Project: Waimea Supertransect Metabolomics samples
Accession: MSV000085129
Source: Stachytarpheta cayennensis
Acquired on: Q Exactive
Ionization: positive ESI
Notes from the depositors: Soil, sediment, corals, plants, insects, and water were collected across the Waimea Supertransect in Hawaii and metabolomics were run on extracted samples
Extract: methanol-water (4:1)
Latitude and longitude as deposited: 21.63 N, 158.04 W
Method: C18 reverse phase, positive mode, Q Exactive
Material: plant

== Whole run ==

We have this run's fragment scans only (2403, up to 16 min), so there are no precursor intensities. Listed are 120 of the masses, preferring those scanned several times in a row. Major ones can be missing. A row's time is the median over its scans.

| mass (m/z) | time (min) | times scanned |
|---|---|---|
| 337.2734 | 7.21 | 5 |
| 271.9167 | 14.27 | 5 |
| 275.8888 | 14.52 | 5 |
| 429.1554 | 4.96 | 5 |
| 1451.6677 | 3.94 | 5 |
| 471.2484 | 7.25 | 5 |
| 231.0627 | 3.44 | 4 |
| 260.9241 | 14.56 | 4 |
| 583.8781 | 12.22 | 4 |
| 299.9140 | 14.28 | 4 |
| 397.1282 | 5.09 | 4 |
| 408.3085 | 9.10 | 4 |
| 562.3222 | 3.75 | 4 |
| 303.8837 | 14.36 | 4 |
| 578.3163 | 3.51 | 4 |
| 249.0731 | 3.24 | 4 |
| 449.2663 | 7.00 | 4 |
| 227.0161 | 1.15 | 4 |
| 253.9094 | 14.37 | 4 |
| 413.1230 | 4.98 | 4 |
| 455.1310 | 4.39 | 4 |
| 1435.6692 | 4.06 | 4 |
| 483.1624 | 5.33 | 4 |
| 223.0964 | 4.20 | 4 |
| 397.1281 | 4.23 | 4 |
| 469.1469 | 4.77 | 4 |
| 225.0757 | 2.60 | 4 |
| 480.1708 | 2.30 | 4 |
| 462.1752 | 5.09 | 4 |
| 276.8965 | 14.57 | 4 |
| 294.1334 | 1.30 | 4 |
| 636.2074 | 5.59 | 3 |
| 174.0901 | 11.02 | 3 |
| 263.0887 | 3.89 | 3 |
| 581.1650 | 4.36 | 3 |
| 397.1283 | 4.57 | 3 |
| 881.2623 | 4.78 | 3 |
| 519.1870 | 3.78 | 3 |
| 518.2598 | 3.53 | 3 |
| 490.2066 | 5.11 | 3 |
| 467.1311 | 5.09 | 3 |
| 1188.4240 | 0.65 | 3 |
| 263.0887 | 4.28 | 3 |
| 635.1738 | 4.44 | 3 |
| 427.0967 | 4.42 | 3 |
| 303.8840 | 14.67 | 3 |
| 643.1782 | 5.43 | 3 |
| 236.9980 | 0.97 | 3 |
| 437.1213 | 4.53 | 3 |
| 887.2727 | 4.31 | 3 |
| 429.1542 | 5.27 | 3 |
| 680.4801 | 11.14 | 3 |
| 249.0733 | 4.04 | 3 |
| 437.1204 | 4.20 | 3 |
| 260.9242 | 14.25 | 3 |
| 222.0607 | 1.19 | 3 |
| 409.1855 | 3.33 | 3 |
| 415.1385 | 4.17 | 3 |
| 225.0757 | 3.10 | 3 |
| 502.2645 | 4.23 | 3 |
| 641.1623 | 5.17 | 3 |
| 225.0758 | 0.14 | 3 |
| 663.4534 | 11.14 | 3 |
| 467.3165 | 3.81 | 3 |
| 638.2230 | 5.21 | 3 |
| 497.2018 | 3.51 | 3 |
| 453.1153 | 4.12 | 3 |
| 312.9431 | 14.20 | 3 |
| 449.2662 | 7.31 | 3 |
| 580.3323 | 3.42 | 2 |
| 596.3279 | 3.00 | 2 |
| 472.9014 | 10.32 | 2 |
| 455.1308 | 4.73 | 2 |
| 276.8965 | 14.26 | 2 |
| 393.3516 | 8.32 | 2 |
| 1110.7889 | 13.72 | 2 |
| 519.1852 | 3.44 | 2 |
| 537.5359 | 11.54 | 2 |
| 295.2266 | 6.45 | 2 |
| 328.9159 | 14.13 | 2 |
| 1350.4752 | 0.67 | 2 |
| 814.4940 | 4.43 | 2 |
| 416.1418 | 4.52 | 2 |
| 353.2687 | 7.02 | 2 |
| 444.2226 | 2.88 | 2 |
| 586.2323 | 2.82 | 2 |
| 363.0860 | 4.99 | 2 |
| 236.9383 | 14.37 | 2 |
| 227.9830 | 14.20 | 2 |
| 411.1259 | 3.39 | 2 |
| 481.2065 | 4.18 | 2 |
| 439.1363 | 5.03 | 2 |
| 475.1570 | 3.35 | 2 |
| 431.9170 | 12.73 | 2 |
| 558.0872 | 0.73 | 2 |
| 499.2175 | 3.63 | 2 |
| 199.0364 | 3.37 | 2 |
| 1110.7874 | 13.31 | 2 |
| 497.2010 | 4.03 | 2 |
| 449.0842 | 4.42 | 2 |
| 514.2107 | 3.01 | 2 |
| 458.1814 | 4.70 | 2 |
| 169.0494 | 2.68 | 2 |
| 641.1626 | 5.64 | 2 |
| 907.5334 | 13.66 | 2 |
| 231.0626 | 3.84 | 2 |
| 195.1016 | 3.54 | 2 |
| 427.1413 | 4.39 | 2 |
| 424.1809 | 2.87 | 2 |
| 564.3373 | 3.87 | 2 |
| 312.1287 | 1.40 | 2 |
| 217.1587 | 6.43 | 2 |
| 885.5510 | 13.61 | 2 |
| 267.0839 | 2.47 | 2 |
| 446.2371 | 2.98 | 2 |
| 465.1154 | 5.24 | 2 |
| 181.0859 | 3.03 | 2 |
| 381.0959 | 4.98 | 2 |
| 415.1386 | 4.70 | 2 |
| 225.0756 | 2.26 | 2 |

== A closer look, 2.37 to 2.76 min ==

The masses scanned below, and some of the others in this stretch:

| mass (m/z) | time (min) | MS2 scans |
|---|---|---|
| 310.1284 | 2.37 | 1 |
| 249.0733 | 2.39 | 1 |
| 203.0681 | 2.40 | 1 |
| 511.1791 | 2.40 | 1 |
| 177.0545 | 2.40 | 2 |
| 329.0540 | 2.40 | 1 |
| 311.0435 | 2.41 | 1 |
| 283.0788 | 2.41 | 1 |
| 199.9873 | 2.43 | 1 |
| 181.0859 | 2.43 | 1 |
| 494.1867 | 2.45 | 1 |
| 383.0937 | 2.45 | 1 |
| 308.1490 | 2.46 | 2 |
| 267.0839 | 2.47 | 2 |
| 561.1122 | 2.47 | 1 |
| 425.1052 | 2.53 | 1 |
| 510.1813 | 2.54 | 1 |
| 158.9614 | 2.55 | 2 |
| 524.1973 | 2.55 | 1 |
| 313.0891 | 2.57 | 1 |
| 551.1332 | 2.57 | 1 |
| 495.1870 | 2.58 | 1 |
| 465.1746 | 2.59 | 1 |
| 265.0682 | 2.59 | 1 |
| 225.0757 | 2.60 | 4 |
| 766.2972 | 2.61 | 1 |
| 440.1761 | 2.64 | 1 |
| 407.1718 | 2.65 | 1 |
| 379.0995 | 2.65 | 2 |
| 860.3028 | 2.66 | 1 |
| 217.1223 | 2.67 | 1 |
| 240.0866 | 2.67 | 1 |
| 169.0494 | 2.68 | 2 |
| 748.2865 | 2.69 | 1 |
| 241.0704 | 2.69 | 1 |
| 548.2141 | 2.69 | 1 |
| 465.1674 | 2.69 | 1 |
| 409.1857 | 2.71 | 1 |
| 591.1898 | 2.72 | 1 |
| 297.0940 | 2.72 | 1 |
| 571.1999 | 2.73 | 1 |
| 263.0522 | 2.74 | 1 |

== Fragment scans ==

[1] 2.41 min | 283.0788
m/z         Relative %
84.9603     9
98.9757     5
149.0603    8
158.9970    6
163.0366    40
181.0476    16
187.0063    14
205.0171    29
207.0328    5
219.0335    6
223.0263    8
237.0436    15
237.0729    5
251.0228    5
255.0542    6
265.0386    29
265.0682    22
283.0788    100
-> Ion formula C11H16NaO7+; adduct and structure open. This scan alone may not settle the call.

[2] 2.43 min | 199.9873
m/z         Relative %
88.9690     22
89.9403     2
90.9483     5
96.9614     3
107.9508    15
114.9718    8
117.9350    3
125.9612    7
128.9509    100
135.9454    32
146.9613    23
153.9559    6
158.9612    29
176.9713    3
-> Likely inorganic or metal-containing ion.

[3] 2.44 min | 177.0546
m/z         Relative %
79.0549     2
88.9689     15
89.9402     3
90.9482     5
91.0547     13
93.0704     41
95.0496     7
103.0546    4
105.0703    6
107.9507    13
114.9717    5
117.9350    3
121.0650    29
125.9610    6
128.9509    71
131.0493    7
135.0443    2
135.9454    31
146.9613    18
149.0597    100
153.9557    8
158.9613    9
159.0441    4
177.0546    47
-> Best ion formula, uncertain: C10H9O3+.
Assigned peaks:
91.0547: C7H7+
93.0704: C7H9+
95.0496: C6H7O+
105.0703: C8H9+
121.0650: C8H9O+
131.0493: C9H7O+
149.0597: C9H9O2+
159.0441: C10H7O2+
177.0546: C10H9O3+ (precursor)

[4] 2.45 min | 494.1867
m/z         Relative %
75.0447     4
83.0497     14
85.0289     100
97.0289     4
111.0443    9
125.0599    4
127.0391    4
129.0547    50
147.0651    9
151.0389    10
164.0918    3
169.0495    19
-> [M+NH4]+ of C20H28O13; a weak lead is COc1cc(C(=O)O)ccc1OC1OC(CO)C(O)C(O)C1OC1OC(C)C(O)C(O)C1O or something close to it. Class: Tannins.
Assigned peaks:
83.0497: C5H7O+
85.0289: C4H5O2+
97.0289: C5H5O2+
111.0443: C6H7O2+
125.0599: C7H9O2+
129.0547: C6H9O3+
147.0651: C6H11O4+
151.0389: C8H7O3+
169.0495: C8H9O4+

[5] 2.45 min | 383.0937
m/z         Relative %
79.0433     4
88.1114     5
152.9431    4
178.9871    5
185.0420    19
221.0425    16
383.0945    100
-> Ion C15H20NaO10+, likely [M+Na]+ of C15H20O10; structure open. This scan alone may not settle the call.
Assigned peaks:
185.0420: C6H10NaO5+
221.0425: C9H10NaO5+
383.0945: C15H20NaO10+ (precursor)
Candidates for C15H20O10 [M+Na]+, with the chance of each:
Benzoic acid + 1O, 2MeO, O-Hex, COc1cc(C(=O)OC2OC(CO)C(O)C(O)C2O)cc(OC)c1O (0.07)
Glucosyringic acid, COc1cc(C(=O)O)cc(OC)c1OC1OC(CO)C(O)C(O)C1O (0.06)
COc1cc(C(=O)OC2OC(CO)C(O)C(O)C2O)cc(O)c1OC (0.05)
not listed (0.82)

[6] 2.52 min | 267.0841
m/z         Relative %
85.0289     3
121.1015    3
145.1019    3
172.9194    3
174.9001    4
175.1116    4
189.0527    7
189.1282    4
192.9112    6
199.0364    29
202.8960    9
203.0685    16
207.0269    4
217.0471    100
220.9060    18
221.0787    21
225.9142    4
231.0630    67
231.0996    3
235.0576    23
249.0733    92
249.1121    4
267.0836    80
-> Best ion formula, uncertain: C11H16NaO6+. This scan alone may not settle the call.
Assigned peaks:
189.0527: C9H10NaO3+
203.0685: C10H12NaO3+
221.0787: C10H14NaO4+
235.0576: C10H12NaO5+
249.0733: C11H14NaO5+
267.0836: C11H16NaO6+ (precursor)

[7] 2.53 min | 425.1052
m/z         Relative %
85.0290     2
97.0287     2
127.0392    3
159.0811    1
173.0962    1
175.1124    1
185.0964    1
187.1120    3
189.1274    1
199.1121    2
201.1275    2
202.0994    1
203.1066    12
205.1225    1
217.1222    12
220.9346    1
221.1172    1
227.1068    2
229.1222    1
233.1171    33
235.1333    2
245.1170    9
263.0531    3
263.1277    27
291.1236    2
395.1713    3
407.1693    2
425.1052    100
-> Candidate ion formulas, none certain: C23H21O6S+ 0.61; C17H22NaO11+ 0.38. Assuming C23H21O6S+: assigned ions: 263.0531 C17H11OS+, 245.1170 C15H17O3+, 229.1222 C15H17O2+, 227.1068 C15H15O2+, 203.1066 C13H15O2+, 199.1121 C14H15O+, 187.1120 C13H15O+, 127.0392 C6H7O3+, 97.0287 C5H5O2+, 85.0290 C4H5O2+. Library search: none.

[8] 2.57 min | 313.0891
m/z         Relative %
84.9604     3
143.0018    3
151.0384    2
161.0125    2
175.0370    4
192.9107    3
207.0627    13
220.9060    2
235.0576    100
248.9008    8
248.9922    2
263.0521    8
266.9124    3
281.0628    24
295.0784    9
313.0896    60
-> Best ion formula, uncertain: C12H18NaO8+. This ion alone may not settle the call.
Assigned peaks:
207.0627: C9H12NaO4+
235.0576: C10H12NaO5+
281.0628: C11H14NaO7+
295.0784: C12H16NaO7+
313.0896: C12H18NaO8+ (precursor)

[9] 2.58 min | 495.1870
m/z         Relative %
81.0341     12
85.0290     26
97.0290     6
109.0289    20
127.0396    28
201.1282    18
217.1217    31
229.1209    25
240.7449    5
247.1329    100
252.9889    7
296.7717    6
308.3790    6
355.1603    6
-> Ion C24H31O11+, likely [M+H]+ of C24H30O11; structure open.
Assigned peaks:
81.0341: C5H5O+
85.0290: C4H5O2+
97.0290: C5H5O2+
109.0289: C6H5O2+
127.0396: C6H7O3+
201.1282: C14H17O+
217.1217: C14H17O2+
247.1329: C15H19O3+

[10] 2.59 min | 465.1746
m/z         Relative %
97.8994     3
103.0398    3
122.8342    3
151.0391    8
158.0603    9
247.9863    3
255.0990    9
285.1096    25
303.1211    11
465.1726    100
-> Ion C21H30NaO10+, likely [M+Na]+ of C21H30O10; structure open.
Assigned peaks:
103.0398: C4H7O3+
151.0391: C8H7O3+
255.0990: C14H16NaO3+
285.1096: C15H18NaO4+
303.1211: C15H20NaO5+
465.1726: C21H30NaO10+ (precursor)

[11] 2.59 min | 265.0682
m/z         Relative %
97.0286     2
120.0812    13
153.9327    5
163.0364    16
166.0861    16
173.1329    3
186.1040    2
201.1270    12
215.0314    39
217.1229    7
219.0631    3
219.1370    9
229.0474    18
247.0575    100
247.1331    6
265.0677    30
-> Neutral losses: H2O to 247.0575, 2 H2O to 229.0474. Candidate ion formulas, none certain: C11H14NaO6+ 0.73. Top candidate: [M+Na]+ of C11H14O6. Assuming C11H14NaO6+: fragment formulas: 247.0575 C11H12NaO5+, 163.0364 C7H8NaO3+. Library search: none.

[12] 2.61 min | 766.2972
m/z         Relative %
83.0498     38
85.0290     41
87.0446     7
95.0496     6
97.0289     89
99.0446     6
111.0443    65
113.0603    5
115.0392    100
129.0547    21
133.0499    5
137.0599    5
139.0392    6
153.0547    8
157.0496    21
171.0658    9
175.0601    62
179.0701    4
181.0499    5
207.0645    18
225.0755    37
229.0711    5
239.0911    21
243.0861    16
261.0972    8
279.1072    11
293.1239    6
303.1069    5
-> Ion C29H52NO22+, likely [M+NH4]+ of C29H48O22; structure open.
Assigned peaks:
83.0498: C5H7O+
85.0290: C4H5O2+
87.0446: C4H7O2+
95.0496: C6H7O+
97.0289: C5H5O2+
99.0446: C5H7O2+
111.0443: C6H7O2+
113.0603: C6H9O2+
115.0392: C5H7O3+
129.0547: C6H9O3+
133.0499: C5H9O4+
137.0599: C8H9O2+
139.0392: C7H7O3+
153.0547: C8H9O3+
157.0496: C7H9O4+
171.0658: C8H11O4+
175.0601: C7H11O5+
179.0701: C10H11O3+
181.0499: C9H9O4+
225.0755: C11H13O5+
229.0711: C10H13O6+
239.0911: C12H15O5+
243.0861: C11H15O6+
261.0972: C11H17O7+
279.1072: C11H19O8+
293.1239: C12H21O8+

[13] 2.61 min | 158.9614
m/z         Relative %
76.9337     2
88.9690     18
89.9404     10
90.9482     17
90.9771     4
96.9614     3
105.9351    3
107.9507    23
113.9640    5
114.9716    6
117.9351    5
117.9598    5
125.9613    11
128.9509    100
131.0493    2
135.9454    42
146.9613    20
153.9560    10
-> Likely salt cluster ion.

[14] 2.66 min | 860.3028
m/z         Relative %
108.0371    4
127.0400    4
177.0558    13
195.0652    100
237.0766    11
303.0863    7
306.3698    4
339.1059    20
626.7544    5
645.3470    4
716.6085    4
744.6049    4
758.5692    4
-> Best ion formula, uncertain: C34H54NO24+. Class: Organooxygen compounds.
Assigned peaks:
127.0400: C6H7O3+
177.0558: C10H9O3+
195.0652: C10H11O4+
237.0766: C12H13O5+
303.0863: C16H15O6+
Candidates for C34H50O24 [M+NH4]+, with the chance of each:
C=CC1C2=CCOC(=O)C2=COC1OC1OC(COC2OC(COC3OC(COC4OC(CO)C(O)C(O)C4O)C(O)C(O)C3O)C(O)C(O)C2O)C(O)C(O)C1O (0.18)
not listed (0.82)

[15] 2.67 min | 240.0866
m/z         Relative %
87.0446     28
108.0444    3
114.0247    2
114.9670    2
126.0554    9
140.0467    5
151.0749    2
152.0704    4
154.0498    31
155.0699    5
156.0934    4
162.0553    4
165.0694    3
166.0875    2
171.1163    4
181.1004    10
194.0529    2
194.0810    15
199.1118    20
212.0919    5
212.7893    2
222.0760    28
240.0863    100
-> Ion C11H14NO5+, likely [M+H]+ of C11H13NO5; structure open.
Assigned peaks:
87.0446: C4H7O2+
108.0444: C6H6NO+
126.0554: C6H8NO2+
140.0467: C7H8O3+•
151.0749: C9H11O2+
152.0704: C8H10NO2+
154.0498: C7H8NO3+
155.0699: C8H11O3+
162.0553: C9H8NO2+
166.0875: C9H12NO2+
194.0810: C10H12NO3+
212.0919: C10H14NO4+
222.0760: C11H12NO4+
240.0863: C11H14NO5+ (precursor)

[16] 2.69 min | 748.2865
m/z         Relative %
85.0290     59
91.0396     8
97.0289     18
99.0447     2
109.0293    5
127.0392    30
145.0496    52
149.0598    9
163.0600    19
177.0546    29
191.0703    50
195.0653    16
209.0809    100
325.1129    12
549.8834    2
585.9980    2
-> Ion C29H50NO21+, likely [M+NH4]+ of C29H46O21; structure open. Class: Prenol lipids.
Assigned peaks:
85.0290: C4H5O2+
91.0396: C3H7O3+
97.0289: C5H5O2+
109.0293: C6H5O2+
127.0392: C6H7O3+
145.0496: C6H9O4+
149.0598: C9H9O2+
163.0600: C6H11O5+
177.0546: C10H9O3+
191.0703: C11H11O3+
195.0653: C10H11O4+
209.0809: C11H13O4+
325.1129: C12H21O10+
Candidates for C29H46O21 [M+NH4]+, with the chance of each:
COC(=O)C1=COC(OC2OC(COC3OC(CO)C(O)C(O)C3O)C(O)C(O)C2OC2OC(CO)C(O)C(O)C2O)C2C1C(O)CC2(C)O (in silico) (0.06)
COC(=O)C1=COC(OC2OC(COC3OC(COC4OC(CO)C(O)C(O)C4O)C(O)C(O)C3O)C(O)C(O)C2O)C2C1C(O)CC2(C)O (in silico) (0.04)
COC(=O)C1=COC(OC2OC(COC3OC(CO)C(O)C(O)C3OC3OC(CO)C(O)C(O)C3O)C(O)C(O)C2O)C2C1C(O)CC2(C)O (in silico) (0.03)
not listed (0.87)

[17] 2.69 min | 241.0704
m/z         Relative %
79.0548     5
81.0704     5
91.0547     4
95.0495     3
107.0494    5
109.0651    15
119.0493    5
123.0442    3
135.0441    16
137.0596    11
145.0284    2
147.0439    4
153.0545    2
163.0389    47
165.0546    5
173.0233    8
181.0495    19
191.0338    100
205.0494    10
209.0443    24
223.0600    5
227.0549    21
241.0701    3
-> Ion C11H13O6+, likely [M+H]+ of C11H12O6; structure open.
Assigned peaks:
79.0548: C6H7+
81.0704: C6H9+
91.0547: C7H7+
107.0494: C7H7O+
109.0651: C7H9O+
119.0493: C8H7O+
135.0441: C8H7O2+
137.0596: C8H9O2+
147.0439: C9H7O2+
163.0389: C9H7O3+
165.0546: C9H9O3+
181.0495: C9H9O4+
191.0338: C10H7O4+
205.0494: C11H9O4+
209.0443: C10H9O5+
223.0600: C11H11O5+
227.0549: C10H11O6+
241.0701: C11H13O6+ (precursor)

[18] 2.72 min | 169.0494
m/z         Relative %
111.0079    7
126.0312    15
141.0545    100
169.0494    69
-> [M+H]+ of C8H8O4; a weak lead is 2,6-Dimethoxyquinone, COC1=CC(=O)C=C(OC)C1=O or something close to it.
Assigned peaks:
111.0079: C5H3O3+
126.0312: C6H6O3+•
141.0545: C7H9O3+
169.0494: C8H9O4+ (precursor)
Candidates for C8H8O4 [M+H]+, with the chance of each:
2,6-Dimethoxyquinone, COC1=CC(=O)C=C(OC)C1=O (0.48)
3-methoxy-6-methylcyclohex-5-ene-1,2,4-trione, COC1C(=O)C=C(C)C(=O)C1=O (0.05)
not listed (0.47)

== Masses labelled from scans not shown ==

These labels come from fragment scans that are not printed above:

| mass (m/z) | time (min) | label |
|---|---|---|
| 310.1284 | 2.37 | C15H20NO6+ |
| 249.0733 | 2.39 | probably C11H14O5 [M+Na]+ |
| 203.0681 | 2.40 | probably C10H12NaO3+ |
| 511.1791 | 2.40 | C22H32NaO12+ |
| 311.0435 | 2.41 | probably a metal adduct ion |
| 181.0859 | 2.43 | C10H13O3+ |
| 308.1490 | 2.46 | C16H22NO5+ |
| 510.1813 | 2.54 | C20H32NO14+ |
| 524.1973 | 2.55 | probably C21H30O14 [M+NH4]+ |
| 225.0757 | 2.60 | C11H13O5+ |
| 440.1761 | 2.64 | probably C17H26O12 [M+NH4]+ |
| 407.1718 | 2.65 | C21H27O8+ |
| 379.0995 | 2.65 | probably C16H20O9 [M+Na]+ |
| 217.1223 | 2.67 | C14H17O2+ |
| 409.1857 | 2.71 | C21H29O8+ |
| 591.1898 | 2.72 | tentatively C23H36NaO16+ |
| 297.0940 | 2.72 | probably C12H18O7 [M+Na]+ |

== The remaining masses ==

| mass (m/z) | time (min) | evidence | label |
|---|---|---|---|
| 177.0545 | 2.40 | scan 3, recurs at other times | tentatively C10H9O3+ (perhaps background, or a peak's tail) |
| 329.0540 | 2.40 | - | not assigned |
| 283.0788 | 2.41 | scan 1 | probably C11H16NaO7+ |
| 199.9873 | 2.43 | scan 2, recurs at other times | probably an inorganic or metal-containing ion (perhaps background, or a peak's tail) |
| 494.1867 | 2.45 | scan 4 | tentatively COc1cc(C(=O)O)ccc1OC1OC(CO)C(O)C(O)C1OC1OC(C)C(O)C(O)C1O or an isomer, C20H28O13 [M+NH4]+ |
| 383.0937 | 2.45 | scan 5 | probably C15H20O10 [M+Na]+ |
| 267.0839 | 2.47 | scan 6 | tentatively C11H16NaO6+ |
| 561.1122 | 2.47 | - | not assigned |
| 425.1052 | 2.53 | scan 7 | not assigned |
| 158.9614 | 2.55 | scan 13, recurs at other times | probably a salt cluster ion (perhaps background, or a peak's tail) |
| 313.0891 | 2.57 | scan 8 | tentatively C12H18NaO8+ |
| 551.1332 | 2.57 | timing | probably [M+2Na-H]+ of the molecule that gives 524.1973 (C21H30O14) |
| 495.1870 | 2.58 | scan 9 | probably C24H30O11 [M+H]+ |
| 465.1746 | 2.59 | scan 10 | probably C21H30O10 [M+Na]+ |
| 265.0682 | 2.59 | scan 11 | not assigned |
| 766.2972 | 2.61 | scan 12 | probably C29H48O22 [M+NH4]+ |
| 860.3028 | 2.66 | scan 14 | tentatively C34H54NO24+ |
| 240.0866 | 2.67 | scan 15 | probably C11H13NO5 [M+H]+ |
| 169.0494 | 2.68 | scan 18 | tentatively 2,6-Dimethoxyquinone or an isomer, C8H8O4 [M+H]+ |
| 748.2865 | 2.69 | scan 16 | probably C29H46O21 [M+NH4]+ |
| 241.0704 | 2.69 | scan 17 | probably C11H12O6 [M+H]+ |
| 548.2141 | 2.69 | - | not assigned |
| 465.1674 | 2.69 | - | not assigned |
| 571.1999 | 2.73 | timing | probably [2M+Na]+ of the molecule that gives 297.0940 (C12H18O7) |
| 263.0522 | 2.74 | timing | probably [M+Na]+ of the molecule that gives 241.0704 (C11H12O6) |

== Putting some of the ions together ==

- At 2.55 min, 2 masses probably come from one molecule, C21H30O14: 524.1973 [M+NH4]+ and 551.1332 [M+2Na-H]+.
- At 2.69 min, 2 masses probably come from one molecule, C11H12O6: 241.0704 [M+H]+ and 263.0522 [M+Na]+.
- At 2.72 min, 2 masses probably come from one molecule, C12H18O7: 297.0940 [M+Na]+ and 571.1999 [2M+Na]+.